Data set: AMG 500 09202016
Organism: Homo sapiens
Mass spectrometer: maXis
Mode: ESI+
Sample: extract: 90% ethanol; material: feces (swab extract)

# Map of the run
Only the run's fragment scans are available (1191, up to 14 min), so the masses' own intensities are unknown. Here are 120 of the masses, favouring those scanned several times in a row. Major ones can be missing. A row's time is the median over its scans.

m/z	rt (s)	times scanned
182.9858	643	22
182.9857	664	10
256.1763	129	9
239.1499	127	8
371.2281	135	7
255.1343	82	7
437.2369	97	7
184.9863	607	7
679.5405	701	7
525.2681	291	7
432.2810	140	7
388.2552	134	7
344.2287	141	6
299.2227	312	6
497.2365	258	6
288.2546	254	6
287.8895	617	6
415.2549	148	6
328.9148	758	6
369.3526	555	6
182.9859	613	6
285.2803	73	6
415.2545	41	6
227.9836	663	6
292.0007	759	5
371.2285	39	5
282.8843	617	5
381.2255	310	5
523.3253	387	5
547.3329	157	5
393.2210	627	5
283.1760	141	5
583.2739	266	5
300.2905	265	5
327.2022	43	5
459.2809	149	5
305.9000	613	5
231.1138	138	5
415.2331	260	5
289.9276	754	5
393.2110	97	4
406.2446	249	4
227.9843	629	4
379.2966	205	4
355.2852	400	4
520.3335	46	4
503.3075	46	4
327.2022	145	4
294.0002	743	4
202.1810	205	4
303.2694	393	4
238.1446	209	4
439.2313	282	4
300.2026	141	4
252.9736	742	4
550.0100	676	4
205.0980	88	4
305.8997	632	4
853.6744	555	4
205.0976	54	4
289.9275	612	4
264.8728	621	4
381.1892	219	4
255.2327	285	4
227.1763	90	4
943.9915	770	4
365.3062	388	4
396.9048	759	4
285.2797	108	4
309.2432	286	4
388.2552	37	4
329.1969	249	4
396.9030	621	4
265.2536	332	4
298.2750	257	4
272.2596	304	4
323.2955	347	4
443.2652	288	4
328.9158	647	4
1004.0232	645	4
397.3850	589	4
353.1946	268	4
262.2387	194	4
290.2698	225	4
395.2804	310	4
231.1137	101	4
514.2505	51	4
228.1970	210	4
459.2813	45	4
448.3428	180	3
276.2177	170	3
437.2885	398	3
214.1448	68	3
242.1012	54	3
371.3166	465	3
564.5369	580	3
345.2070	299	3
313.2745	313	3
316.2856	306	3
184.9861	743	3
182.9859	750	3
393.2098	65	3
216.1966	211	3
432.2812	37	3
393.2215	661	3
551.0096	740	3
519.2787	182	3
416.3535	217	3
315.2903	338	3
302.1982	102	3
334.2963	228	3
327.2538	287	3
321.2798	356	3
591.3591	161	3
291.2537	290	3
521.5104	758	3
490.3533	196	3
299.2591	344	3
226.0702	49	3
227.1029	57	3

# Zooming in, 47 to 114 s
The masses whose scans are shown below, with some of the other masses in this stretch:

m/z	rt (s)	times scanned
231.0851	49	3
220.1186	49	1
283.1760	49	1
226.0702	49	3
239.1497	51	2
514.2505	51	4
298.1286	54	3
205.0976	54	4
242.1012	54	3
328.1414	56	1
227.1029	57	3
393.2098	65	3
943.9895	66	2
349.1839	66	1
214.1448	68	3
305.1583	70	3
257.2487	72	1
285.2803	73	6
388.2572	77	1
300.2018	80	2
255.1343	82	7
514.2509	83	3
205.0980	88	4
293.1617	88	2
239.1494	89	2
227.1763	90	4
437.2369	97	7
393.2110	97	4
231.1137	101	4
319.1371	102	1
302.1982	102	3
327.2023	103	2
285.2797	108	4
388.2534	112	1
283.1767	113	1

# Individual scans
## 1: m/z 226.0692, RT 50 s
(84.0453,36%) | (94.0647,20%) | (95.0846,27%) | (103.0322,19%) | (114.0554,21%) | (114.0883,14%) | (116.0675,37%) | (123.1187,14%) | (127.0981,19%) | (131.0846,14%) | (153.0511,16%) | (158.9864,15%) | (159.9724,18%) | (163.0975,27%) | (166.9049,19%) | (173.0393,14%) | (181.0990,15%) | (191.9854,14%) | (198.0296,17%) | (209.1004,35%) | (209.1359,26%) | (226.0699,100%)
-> Fragments with one fitting formula: 114.0554 C5H8NO2+, 94.0647 C6H8N+.

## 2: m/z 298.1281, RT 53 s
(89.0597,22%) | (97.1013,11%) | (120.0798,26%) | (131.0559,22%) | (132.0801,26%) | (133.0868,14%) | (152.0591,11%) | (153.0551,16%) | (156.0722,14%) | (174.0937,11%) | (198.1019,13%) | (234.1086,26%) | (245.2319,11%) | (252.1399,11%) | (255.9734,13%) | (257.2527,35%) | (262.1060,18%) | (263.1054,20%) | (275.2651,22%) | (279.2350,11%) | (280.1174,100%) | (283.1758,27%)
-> Best ion formula, uncertain: C14H20NO6+. A better scan would help confirm this.

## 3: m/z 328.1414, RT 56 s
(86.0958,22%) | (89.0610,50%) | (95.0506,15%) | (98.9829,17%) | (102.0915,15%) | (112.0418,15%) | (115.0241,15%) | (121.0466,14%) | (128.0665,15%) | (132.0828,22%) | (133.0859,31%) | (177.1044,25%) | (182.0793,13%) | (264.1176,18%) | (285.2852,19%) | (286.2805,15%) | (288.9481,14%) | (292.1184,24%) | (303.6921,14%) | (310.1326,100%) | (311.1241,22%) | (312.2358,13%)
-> Fragments with one fitting formula: 102.0915 C5H12NO+, 86.0958 C5H12N+. Commonly read as 86.0958 (leucine or isoleucine immonium), though other structures fit.

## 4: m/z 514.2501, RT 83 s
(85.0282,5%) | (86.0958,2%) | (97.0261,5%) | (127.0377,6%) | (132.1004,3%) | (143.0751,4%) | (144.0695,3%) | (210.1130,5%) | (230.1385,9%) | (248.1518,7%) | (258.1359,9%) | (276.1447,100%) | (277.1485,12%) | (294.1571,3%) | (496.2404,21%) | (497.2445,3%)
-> Neutral losses: H2O to 496.2404.

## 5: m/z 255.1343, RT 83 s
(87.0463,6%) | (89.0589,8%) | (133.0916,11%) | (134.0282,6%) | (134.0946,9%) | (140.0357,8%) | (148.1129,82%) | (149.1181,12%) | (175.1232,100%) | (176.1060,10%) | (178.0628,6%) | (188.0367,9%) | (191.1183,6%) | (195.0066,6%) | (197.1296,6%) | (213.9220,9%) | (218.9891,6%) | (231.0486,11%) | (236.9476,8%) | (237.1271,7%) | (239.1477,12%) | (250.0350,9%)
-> Tentatively pyrraline, NC(CCCCn1c(C=O)ccc1CO)C(=O)O or a related isomer (C12H18N2O4, [M+H]+). (p = 0.56).
Chance of each structure for C12H18N2O4 [M+H]+:
pyrraline, NC(CCCCn1c(C=O)ccc1CO)C(=O)O: 45%
something else: 55%
Peak assignments:
89.0589 C4H9O2+
148.1129 C10H14N+
175.1232 C11H15N2+ (CH4O4 lost)
191.1183 C11H15N2O+ (CH2O2 + H2O lost)
197.1296 C10H17N2O2+ (C2H2O2 lost)

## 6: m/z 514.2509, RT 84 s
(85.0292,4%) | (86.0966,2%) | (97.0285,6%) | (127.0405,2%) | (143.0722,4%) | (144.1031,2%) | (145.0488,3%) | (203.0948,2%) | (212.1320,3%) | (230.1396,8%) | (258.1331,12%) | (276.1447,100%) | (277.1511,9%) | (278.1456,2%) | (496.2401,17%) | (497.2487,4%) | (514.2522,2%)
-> Neutral losses: H2O to 496.2401. Fragments with one fitting formula: 97.0285 C5H5O2+.

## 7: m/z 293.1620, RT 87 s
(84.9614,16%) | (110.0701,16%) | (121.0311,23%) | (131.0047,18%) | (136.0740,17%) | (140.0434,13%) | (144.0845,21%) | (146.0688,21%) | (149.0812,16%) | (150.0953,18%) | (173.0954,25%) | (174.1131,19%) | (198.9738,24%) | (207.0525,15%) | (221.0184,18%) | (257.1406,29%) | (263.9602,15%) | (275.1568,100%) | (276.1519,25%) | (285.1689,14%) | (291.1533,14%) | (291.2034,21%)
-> Neutral losses: 2 H2O to 257.1406. Fragments with one fitting formula: 174.1131 C8H16NO3+.

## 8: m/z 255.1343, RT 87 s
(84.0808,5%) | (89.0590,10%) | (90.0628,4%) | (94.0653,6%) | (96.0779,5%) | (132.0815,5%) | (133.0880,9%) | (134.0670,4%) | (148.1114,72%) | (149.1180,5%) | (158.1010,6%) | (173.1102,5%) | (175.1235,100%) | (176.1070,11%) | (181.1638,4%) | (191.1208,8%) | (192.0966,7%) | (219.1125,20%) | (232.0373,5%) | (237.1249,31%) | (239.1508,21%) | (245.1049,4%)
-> Tentatively pyrraline, NC(CCCCn1c(C=O)ccc1CO)C(=O)O or a related isomer (C12H18N2O4, [M+H]+). A better scan would help confirm this. (p = 0.52).
Chance of each structure for C12H18N2O4 [M+H]+:
pyrraline, NC(CCCCn1c(C=O)ccc1CO)C(=O)O: 36%
something else: 64%
Peak assignments:
84.0808 C5H10N+
89.0590 C4H9O2+
94.0653 C6H8N+
132.0815 C9H10N+
148.1114 C10H14N+
175.1235 C11H15N2+ (CH4O4 lost)
176.1070 C11H14NO+ (CH5NO3 lost)
219.1125 C12H15N2O2+ (2 H2O lost)

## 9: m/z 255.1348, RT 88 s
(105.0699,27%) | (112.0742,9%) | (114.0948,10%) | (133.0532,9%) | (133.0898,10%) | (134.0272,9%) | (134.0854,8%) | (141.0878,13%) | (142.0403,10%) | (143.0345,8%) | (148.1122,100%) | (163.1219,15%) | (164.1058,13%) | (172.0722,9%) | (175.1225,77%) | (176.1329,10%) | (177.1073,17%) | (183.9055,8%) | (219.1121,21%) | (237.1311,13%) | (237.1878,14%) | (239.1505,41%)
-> Best ion formula, uncertain: C12H19N2O4+. (p = 0.57).
Chance of each structure for C12H18N2O4 [M+H]+:
pyrraline, NC(CCCCn1c(C=O)ccc1CO)C(=O)O: 11%
something else: 89%
Peak assignments:
105.0699 C8H9+
143.0345 C6H7O4+
148.1122 C10H14N+
175.1225 C11H15N2+ (CH4O4 lost)
219.1121 C12H15N2O2+ (2 H2O lost)

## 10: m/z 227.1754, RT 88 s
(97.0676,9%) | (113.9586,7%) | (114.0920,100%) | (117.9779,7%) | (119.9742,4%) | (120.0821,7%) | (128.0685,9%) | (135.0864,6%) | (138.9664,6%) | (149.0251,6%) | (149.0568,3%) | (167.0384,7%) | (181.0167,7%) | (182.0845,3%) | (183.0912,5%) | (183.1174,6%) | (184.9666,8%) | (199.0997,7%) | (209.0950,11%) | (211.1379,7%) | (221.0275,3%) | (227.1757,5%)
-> Best ion formula, uncertain: C12H23N2O2+. (p = 0.65).
Peak assignments:
114.0920 C6H12NO+
227.1757 precursor

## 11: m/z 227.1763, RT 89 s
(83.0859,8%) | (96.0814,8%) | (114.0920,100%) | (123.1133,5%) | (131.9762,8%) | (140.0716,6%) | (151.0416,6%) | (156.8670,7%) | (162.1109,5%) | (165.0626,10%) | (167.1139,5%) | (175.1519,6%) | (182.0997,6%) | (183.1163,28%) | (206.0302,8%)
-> Best ion formula, uncertain: C12H23N2O2+. (p = 0.74).
Peak assignments:
83.0859 C6H11+
96.0814 C6H10N+
114.0920 C6H12NO+
140.0716 C7H10NO2+ (C5H13N lost)

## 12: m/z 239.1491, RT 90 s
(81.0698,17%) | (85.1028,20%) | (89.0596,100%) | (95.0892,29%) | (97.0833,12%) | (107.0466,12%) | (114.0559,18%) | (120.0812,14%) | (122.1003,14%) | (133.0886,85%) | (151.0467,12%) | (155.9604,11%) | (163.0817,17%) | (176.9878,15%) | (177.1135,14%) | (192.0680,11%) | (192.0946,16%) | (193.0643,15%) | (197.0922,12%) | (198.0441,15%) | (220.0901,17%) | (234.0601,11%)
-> Fragments with one fitting formula: 120.0812 C8H10N+, 114.0559 C5H8NO2+, 89.0596 C4H9O2+. Commonly read as 89.0596 (polyethylene glycol unit), though other structures fit.

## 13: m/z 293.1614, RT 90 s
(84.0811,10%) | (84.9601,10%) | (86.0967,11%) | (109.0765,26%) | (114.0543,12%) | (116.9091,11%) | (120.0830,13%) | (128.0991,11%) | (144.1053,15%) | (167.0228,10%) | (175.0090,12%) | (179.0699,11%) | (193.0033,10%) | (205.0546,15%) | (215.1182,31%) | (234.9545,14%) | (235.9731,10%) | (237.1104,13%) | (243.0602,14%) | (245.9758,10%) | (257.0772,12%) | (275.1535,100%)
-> Fragments with one fitting formula: 114.0543 C5H8NO2+, 109.0765 C6H9N2+, 86.0967 C5H12N+, 84.0811 C5H10N+.

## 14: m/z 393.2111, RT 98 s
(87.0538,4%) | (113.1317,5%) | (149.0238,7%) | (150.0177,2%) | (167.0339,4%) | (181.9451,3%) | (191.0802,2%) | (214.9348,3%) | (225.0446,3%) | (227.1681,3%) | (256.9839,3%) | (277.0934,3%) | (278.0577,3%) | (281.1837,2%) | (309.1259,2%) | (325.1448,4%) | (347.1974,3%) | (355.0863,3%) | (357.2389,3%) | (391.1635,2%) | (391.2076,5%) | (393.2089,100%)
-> Best ion formula, uncertain: C16H34NaO9+. This ion alone may not settle the call.

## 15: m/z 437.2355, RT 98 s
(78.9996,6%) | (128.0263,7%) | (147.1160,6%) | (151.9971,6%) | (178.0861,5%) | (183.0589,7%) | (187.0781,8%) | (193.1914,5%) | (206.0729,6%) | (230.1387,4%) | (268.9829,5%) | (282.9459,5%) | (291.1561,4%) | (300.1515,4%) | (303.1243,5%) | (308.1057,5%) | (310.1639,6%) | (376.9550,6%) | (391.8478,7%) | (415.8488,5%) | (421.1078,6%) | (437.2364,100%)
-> Best ion formula, uncertain: C18H38NaO10+. This ion alone may not settle the call.

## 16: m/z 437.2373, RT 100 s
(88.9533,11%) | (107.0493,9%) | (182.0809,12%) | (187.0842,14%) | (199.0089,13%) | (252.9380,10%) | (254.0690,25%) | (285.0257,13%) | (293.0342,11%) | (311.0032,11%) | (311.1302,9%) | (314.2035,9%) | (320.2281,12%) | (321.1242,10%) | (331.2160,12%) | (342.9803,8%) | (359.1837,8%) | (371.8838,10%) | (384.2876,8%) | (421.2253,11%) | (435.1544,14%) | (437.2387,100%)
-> Best ion formula, uncertain: C18H38NaO10+. This ion alone may not settle the call. Some main peaks are unassigned, so the spectrum may be mixed.

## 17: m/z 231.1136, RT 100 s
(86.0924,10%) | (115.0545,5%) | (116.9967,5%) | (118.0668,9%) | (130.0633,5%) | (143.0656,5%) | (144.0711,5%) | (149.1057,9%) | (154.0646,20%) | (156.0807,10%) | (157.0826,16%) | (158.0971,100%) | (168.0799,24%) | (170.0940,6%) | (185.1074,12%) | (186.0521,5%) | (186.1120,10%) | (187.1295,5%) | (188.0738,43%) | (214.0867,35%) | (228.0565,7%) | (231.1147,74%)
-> Neutral losses: NH3 to 214.0867, CH2O2 to 185.1074. Fragments with one fitting formula: 158.0971 C11H12N+, 156.0807 C11H10N+, 115.0545 C9H7+.

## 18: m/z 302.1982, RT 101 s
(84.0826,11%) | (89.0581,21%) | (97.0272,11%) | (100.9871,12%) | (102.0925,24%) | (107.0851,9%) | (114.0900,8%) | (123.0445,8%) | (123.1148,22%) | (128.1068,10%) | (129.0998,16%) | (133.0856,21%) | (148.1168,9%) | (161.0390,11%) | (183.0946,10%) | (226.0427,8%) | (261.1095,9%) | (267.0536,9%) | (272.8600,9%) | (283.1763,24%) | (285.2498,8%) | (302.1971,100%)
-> Best ion formula, uncertain: C15H28NO5+. A better scan would help confirm this.

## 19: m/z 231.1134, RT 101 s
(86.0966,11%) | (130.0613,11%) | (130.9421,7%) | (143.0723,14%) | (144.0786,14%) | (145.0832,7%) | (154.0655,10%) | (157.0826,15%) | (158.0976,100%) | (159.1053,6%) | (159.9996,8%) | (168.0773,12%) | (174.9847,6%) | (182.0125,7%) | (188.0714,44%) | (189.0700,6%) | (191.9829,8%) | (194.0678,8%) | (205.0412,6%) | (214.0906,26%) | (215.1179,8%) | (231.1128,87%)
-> The ion is C13H15N2O2+.

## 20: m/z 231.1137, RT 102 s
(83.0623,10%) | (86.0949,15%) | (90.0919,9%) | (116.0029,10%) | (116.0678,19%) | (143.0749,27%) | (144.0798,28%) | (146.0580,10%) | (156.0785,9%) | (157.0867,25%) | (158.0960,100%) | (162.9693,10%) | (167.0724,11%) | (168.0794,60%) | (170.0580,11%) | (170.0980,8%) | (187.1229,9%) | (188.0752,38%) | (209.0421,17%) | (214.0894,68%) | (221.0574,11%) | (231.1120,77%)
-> Tentatively Tetrahydroharman-3-carboxylic acid, CC1NC(C(=O)O)Cc2c1[nH]c1ccccc21 or a related isomer (C13H14N2O2, [M+H]+).

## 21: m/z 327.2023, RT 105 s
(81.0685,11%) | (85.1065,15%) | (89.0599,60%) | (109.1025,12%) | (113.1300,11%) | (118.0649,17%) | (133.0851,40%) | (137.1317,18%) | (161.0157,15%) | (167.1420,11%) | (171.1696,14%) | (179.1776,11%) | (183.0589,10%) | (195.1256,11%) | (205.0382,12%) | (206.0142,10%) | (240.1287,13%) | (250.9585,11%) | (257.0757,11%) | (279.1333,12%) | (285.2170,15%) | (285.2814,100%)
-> Best ion formula, uncertain: C14H31O8+. Some main peaks are unassigned, so the spectrum may be mixed.

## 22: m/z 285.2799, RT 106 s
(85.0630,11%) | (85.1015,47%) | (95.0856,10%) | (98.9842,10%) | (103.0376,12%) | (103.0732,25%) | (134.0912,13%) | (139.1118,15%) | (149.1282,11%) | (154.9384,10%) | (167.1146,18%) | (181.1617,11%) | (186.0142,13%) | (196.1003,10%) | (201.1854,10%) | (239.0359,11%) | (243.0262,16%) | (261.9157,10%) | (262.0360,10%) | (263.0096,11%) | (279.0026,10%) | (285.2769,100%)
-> Fragments with one fitting formula: 85.1015 C6H13+.

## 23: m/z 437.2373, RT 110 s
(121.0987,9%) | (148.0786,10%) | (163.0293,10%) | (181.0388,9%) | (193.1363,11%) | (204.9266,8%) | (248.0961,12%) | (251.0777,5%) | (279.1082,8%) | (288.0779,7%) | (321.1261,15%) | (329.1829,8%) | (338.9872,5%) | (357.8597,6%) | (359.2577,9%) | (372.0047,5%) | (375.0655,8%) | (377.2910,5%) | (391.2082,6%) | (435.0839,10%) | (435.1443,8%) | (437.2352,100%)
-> Best ion formula, uncertain: C18H38NaO10+. This ion alone may not settle the call.

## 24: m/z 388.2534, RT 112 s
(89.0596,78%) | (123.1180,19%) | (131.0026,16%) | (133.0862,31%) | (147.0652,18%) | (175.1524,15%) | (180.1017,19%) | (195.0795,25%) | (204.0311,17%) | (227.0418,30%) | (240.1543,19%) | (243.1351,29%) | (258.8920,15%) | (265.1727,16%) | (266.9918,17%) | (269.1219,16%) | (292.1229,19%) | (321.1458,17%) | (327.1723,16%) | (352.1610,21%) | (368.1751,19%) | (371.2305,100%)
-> Best ion formula, uncertain: C16H38NO9+. A better scan would help confirm this. Some main peaks are unassigned, so the spectrum may be mixed.

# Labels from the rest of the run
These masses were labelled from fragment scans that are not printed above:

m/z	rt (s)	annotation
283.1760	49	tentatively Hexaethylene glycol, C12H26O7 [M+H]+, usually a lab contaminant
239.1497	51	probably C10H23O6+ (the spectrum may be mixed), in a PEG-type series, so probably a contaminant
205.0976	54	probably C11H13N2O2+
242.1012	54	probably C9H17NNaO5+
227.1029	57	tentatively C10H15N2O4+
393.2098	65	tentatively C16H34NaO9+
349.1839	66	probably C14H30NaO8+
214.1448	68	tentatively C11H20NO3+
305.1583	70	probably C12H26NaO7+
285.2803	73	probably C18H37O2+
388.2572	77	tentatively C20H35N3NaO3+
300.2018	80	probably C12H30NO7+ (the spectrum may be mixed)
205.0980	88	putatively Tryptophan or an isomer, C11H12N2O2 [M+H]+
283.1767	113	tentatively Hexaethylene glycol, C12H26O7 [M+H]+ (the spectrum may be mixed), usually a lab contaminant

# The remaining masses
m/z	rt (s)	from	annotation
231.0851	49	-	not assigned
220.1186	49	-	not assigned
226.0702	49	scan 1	not assigned
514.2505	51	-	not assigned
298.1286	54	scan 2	tentatively C14H20NO6+
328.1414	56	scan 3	not assigned
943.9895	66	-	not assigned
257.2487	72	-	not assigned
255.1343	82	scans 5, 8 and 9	tentatively pyrraline or an isomer, C12H18N2O4 [M+H]+
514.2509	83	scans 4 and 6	not assigned
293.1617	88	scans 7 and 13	not assigned
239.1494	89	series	likely a PEG-type polymer or detergent, in a series 44.026 Da apart in neutral mass
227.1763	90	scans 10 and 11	tentatively C12H23N2O2+
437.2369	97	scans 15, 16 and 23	tentatively C18H38NaO10+
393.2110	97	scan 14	tentatively C16H34NaO9+
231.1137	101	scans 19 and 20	tentatively Tetrahydroharman-3-carboxylic acid or an isomer, C13H14N2O2 [M+H]+
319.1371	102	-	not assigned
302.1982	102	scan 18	tentatively C15H28NO5+
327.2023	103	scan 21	tentatively C14H31O8+ (the spectrum may be mixed), in a PEG-type series, so probably a contaminant
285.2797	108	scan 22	not assigned
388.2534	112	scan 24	tentatively C16H38NO9+ (the spectrum may be mixed)